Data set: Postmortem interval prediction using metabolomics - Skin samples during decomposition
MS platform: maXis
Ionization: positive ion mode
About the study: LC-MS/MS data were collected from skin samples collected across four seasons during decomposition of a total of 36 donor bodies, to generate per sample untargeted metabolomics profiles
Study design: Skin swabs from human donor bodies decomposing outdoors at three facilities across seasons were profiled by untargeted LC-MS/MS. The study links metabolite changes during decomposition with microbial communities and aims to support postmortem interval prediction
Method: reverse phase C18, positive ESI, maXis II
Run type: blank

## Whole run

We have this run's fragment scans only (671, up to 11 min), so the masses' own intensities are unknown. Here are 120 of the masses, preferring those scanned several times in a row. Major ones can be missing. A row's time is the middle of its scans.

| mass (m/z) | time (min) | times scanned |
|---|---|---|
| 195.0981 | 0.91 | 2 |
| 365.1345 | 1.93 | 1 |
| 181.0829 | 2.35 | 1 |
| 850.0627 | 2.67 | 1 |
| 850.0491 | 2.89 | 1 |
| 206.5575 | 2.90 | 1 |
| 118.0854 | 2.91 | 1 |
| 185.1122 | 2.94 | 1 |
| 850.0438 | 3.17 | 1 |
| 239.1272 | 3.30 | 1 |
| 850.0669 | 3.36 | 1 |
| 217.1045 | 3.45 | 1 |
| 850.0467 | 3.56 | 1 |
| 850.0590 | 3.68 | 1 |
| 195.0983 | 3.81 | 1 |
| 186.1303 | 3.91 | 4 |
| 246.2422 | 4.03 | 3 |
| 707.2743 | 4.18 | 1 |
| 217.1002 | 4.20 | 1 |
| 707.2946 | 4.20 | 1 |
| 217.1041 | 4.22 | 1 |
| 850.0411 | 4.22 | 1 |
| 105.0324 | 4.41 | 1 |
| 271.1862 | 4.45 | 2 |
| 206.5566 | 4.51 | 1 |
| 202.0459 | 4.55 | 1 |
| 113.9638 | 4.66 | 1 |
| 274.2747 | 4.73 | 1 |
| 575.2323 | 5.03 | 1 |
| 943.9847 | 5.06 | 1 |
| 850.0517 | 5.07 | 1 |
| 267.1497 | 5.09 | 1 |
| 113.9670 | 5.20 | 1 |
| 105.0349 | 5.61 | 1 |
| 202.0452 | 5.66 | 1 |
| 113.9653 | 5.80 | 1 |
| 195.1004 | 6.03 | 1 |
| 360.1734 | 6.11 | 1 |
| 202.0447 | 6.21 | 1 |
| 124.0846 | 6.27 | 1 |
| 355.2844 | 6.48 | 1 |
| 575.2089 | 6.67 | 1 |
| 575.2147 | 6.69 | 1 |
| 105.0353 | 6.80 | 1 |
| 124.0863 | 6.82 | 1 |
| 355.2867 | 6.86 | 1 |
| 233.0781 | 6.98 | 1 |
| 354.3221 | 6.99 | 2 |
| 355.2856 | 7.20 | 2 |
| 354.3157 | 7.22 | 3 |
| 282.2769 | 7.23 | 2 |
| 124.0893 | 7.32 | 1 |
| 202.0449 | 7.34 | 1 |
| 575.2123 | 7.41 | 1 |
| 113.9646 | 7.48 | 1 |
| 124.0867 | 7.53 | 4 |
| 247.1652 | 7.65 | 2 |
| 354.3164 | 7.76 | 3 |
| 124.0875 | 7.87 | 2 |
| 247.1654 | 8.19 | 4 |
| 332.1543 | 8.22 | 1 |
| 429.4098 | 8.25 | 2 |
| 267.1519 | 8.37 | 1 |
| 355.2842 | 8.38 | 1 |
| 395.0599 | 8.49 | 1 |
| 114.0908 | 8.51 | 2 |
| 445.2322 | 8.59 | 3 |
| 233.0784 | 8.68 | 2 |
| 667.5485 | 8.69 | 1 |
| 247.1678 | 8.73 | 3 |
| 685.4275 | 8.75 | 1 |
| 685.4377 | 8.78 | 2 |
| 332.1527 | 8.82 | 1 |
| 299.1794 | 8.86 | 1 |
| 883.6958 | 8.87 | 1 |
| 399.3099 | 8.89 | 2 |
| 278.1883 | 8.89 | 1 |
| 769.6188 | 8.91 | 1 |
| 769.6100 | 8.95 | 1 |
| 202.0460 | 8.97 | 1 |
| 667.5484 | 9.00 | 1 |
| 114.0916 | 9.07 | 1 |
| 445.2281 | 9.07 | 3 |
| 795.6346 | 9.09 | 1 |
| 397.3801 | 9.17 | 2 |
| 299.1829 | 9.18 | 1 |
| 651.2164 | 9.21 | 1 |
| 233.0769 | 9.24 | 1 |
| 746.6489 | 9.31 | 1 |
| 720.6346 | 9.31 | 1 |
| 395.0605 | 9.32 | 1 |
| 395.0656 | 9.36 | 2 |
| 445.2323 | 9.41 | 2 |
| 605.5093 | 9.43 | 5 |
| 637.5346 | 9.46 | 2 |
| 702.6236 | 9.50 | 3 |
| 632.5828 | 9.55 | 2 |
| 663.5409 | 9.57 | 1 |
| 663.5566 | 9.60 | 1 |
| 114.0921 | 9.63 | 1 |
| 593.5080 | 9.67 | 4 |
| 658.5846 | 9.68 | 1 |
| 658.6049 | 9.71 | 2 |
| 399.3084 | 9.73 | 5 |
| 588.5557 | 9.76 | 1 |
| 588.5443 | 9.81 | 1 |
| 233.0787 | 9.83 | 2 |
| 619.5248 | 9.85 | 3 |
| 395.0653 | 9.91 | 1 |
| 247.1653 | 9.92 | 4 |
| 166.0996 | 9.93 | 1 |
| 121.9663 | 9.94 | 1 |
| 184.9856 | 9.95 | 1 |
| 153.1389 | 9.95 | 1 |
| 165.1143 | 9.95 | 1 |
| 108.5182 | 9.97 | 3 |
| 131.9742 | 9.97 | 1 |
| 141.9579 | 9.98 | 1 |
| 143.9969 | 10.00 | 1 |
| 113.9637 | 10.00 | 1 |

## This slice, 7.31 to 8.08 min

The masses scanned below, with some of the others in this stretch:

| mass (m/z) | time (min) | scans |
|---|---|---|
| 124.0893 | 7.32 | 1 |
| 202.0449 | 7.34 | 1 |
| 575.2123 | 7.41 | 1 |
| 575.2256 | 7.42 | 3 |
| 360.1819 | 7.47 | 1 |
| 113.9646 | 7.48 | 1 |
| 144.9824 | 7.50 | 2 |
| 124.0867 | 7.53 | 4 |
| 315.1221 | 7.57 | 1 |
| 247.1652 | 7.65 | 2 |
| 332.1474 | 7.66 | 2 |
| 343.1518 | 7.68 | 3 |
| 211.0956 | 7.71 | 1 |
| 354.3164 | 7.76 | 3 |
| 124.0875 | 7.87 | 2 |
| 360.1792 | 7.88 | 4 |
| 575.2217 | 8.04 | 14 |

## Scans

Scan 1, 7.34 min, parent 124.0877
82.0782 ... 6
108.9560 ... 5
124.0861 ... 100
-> Best ion formula, uncertain: C6H10N3+. Possibly formed in the source.

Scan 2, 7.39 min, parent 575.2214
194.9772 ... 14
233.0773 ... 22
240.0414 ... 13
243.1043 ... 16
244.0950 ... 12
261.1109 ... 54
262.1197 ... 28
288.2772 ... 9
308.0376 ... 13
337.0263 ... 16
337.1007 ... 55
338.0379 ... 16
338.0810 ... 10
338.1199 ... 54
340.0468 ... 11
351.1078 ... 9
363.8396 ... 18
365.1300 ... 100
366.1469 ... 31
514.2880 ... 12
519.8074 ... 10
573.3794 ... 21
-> Best ion formula, uncertain: C31H36NaO9+. This scan alone may not settle the call. Much of the strong signal is not assigned to this ion.

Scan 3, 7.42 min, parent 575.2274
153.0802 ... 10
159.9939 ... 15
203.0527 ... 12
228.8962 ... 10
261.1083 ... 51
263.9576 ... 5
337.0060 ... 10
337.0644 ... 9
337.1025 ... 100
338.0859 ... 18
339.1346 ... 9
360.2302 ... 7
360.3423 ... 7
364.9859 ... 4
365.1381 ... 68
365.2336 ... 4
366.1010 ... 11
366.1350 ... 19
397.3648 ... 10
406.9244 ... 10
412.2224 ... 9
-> C31H36NaO9+; most likely C31H36O9 as [M+Na]+. No structure assigned. This scan alone may not settle the call. Estimated probability 0.72.
Assigned peaks:
337.1025 C18H18NaO5+
261.1083 C13H18NaO4+
203.0527 C6H12NaO6+

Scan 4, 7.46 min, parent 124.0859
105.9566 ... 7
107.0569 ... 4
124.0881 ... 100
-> The ion is C6H10N3+. This scan alone may not settle the call.

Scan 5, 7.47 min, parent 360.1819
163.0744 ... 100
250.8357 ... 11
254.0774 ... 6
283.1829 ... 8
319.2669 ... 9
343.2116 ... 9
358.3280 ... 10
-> Tentatively Di(propylene glycol) dibenzoate, CC(COCC(C)OC(=O)c1ccccc1)OC(=O)c1ccccc1 or a related isomer (C20H22O5, [M+NH4]+). This scan alone may not settle the call. Estimated probability 0.59.
Assigned peaks:
163.0744 C10H11O2+
Ranked candidates for C20H22O5 [M+NH4]+:
0.26 Di(propylene glycol) dibenzoate, CC(COCC(C)OC(=O)c1ccccc1)OC(=O)c1ccccc1
0.09 2-(2-benzoyloxypropoxy)propyl benzoate, CC(COC(=O)c1ccccc1)OCC(C)OC(=O)c1ccccc1
0.08 2-(1-benzoyloxypropan-2-yloxy)propyl benzoate, CC(COC(=O)c1ccccc1)OC(C)COC(=O)c1ccccc1
0.06 3-(3-benzoyloxypropoxy)propyl benzoate, O=C(OCCCOCCCOC(=O)c1ccccc1)c1ccccc1
0.51 other

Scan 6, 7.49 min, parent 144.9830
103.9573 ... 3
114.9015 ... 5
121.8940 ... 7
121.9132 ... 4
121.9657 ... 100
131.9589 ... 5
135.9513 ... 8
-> Likely inorganic or metal-containing ion. Estimated probability 0.80.

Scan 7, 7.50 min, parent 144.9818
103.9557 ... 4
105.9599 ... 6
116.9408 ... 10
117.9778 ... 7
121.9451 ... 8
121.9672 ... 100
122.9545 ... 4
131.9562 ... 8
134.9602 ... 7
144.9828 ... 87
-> Best ion formula, uncertain: C5H2N2NaS+. This scan alone may not settle the call. Much of the strong signal is not assigned to this ion.

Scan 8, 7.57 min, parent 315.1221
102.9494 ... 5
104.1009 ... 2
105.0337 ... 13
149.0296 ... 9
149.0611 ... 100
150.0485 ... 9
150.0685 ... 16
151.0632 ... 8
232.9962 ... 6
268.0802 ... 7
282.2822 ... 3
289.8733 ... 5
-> Likely Diethylene glycol dibenzoate, O=C(OCCOCCOC(=O)c1ccccc1)c1ccccc1 (C18H18O5, [M+H]+). This scan alone may not settle the call. Estimated probability 0.87.
Assigned peaks:
149.0611 C9H9O2+ (*CCOC(=O)c1ccccc1)
105.0337 C7H5O+ benzoyl
Ranked candidates for C18H18O5 [M+H]+:
0.87 Diethylene glycol dibenzoate, O=C(OCCOCCOC(=O)c1ccccc1)c1ccccc1
0.13 other

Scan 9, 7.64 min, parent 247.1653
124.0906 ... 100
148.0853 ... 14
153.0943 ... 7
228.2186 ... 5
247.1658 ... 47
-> The ion is C12H19N6+. This scan alone may not settle the call. Much of the strong signal is not assigned to this ion.

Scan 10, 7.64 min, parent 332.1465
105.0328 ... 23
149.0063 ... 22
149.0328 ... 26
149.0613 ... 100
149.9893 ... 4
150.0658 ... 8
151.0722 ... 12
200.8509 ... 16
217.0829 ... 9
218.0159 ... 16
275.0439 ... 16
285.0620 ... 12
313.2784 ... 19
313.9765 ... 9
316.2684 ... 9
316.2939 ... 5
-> The ion is C18H22NO5+. This scan alone may not settle the call. Estimated probability 0.93.
Assigned peaks:
149.0613 C9H9O2+
105.0328 C7H5O+

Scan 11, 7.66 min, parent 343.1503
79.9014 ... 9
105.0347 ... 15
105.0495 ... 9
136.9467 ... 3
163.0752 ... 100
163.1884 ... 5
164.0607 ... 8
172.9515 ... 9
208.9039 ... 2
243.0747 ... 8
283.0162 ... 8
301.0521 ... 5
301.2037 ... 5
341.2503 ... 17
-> Likely Di(propylene glycol) dibenzoate, CC(COCC(C)OC(=O)c1ccccc1)OC(=O)c1ccccc1 (C20H22O5, [M+H]+). Estimated probability 0.81.
Assigned peaks:
163.0752 C10H11O2+ (*CC(C)OC(=O)c1ccccc1)
105.0347 C7H5O+ benzoyl
Ranked candidates for C20H22O5 [M+H]+:
0.81 Di(propylene glycol) dibenzoate, CC(COCC(C)OC(=O)c1ccccc1)OC(=O)c1ccccc1
0.19 other

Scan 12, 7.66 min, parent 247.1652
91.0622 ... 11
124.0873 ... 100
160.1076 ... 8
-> Best ion formula, uncertain: C12H19N6+. This scan alone may not settle the call. Estimated probability 0.86.
Assigned peaks:
124.0873 C6H10N3+

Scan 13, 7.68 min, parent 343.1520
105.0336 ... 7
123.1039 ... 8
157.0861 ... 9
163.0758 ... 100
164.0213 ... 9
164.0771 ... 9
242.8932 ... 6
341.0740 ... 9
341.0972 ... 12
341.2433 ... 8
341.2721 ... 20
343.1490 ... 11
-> Tentatively Di(propylene glycol) dibenzoate, CC(COCC(C)OC(=O)c1ccccc1)OC(=O)c1ccccc1 (C20H22O5, [M+H]+). This scan alone may not settle the call. Estimated probability 0.56.
Assigned peaks:
163.0758 C10H11O2+
157.0861 C8H13O3+
105.0336 C7H5O+
Ranked candidates for C20H22O5 [M+H]+:
0.56 Di(propylene glycol) dibenzoate, CC(COCC(C)OC(=O)c1ccccc1)OC(=O)c1ccccc1
0.03 2-(2-benzoyloxypropoxy)propyl benzoate, CC(COC(=O)c1ccccc1)OCC(C)OC(=O)c1ccccc1
0.41 other

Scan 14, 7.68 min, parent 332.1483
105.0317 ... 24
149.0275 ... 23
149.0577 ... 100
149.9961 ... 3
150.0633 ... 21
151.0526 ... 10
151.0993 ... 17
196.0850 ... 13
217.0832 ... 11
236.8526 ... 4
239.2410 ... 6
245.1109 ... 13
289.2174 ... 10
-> The ion is C18H22NO5+. This scan alone may not settle the call. Much of the strong signal is not assigned to this ion.

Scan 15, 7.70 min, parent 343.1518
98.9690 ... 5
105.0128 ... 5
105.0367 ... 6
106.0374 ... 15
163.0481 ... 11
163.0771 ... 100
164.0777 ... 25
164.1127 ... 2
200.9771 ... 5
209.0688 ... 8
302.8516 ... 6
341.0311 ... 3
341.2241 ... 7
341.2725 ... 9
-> Tentatively Di(propylene glycol) dibenzoate, CC(COCC(C)OC(=O)c1ccccc1)OC(=O)c1ccccc1 (C20H22O5, [M+H]+). This scan alone may not settle the call. Estimated probability 0.56.
Assigned peaks:
163.0771 C10H11O2+
Ranked candidates for C20H22O5 [M+H]+:
0.56 Di(propylene glycol) dibenzoate, CC(COCC(C)OC(=O)c1ccccc1)OC(=O)c1ccccc1
0.06 2-(2-benzoyloxypropoxy)propyl benzoate, CC(COC(=O)c1ccccc1)OCC(C)OC(=O)c1ccccc1
0.05 3-(3-benzoyloxypropoxy)propyl benzoate, O=C(OCCCOCCCOC(=O)c1ccccc1)c1ccccc1
0.33 other

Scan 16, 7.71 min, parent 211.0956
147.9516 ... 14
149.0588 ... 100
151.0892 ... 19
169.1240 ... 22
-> C11H15O4+; most likely C11H14O4 as [M+H]+. No structure assigned. Estimated probability 0.72.
Assigned peaks:
149.0588 C9H9O2+ (loss of C2H6O2)
Ranked candidates for C11H14O4 [M+H]+:
0.28 2-(2-Hydroxyethoxy)ethyl benzoate, O=C(OCCOCCO)c1ccccc1
0.72 other

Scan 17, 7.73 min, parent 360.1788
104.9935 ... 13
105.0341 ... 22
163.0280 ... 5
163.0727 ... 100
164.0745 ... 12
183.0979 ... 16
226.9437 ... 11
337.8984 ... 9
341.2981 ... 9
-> The ion is C20H26NO5+. This scan alone may not settle the call. Much of the strong signal is not assigned to this ion.

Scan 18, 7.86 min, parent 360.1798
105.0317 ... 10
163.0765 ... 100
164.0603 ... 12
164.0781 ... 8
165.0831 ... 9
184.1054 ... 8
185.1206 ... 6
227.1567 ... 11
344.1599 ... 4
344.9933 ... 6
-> The ion is C20H26NO5+. This scan alone may not settle the call. Estimated probability 0.96.
Assigned peaks:
163.0765 C10H11O2+

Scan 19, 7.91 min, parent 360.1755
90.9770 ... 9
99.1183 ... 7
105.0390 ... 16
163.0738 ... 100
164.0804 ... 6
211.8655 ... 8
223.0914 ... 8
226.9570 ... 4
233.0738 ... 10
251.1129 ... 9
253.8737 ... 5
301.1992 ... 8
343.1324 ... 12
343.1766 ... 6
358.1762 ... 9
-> The ion is C20H26NO5+. This scan alone may not settle the call. Estimated probability 0.96.
Assigned peaks:
163.0738 C10H11O2+
99.1183 C7H15+

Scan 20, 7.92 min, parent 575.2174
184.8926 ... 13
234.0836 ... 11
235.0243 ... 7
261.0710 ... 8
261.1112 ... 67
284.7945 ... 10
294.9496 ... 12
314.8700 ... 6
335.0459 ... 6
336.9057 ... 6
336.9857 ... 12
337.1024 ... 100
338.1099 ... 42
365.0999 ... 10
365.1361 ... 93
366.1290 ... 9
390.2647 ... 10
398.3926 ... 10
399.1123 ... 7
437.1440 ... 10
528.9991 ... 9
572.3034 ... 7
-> C31H36NaO9+; most likely C31H36O9 as [M+Na]+. No structure assigned. This scan alone may not settle the call. Estimated probability 0.74.
Assigned peaks:
337.1024 C18H18NaO5+
235.0243 C11H7O6+

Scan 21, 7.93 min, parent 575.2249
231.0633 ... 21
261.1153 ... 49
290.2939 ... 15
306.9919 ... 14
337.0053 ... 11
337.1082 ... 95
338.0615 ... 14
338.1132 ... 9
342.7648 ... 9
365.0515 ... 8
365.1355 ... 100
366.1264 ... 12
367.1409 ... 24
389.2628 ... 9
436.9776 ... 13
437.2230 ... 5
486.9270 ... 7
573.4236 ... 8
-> C31H36NaO9+; most likely C31H36O9 as [M+Na]+. No structure assigned. Estimated probability 0.74.

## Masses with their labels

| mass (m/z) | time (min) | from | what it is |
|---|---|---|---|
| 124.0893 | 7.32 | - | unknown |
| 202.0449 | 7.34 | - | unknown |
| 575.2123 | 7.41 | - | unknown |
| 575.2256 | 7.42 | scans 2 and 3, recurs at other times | probably C31H36O9 [M+Na]+ (perhaps background, or a peak's tail) |
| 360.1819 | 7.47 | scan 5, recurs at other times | tentatively Di(propylene glycol) dibenzoate or an isomer, C20H22O5 [M+NH4]+, usually a lab contaminant (perhaps background, or a peak's tail) |
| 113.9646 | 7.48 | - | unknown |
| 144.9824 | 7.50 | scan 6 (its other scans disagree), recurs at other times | probably an inorganic or metal-containing ion (perhaps background, or a peak's tail) |
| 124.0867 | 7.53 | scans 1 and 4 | tentatively C6H10N3+ |
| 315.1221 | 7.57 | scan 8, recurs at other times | likely Diethylene glycol dibenzoate, C18H18O5 [M+H]+, usually a lab contaminant (perhaps background, or a peak's tail) |
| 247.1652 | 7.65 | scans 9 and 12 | probably C12H19N6+ (the spectrum may be mixed) |
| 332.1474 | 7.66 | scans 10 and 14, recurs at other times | probably C18H22NO5+ (perhaps background, or a peak's tail) |
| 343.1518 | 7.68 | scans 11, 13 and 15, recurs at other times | likely Di(propylene glycol) dibenzoate, C20H22O5 [M+H]+, usually a lab contaminant (perhaps background, or a peak's tail) |
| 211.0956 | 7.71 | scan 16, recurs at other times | probably C11H14O4 [M+H]+ (perhaps background, or a peak's tail) |
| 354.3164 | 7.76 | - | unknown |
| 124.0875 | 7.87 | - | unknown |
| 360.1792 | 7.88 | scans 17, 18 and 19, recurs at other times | probably C20H26NO5+ (the spectrum may be mixed) (perhaps background, or a peak's tail) |
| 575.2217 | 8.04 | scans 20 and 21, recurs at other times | probably C31H36O9 [M+Na]+ (perhaps background, or a peak's tail) |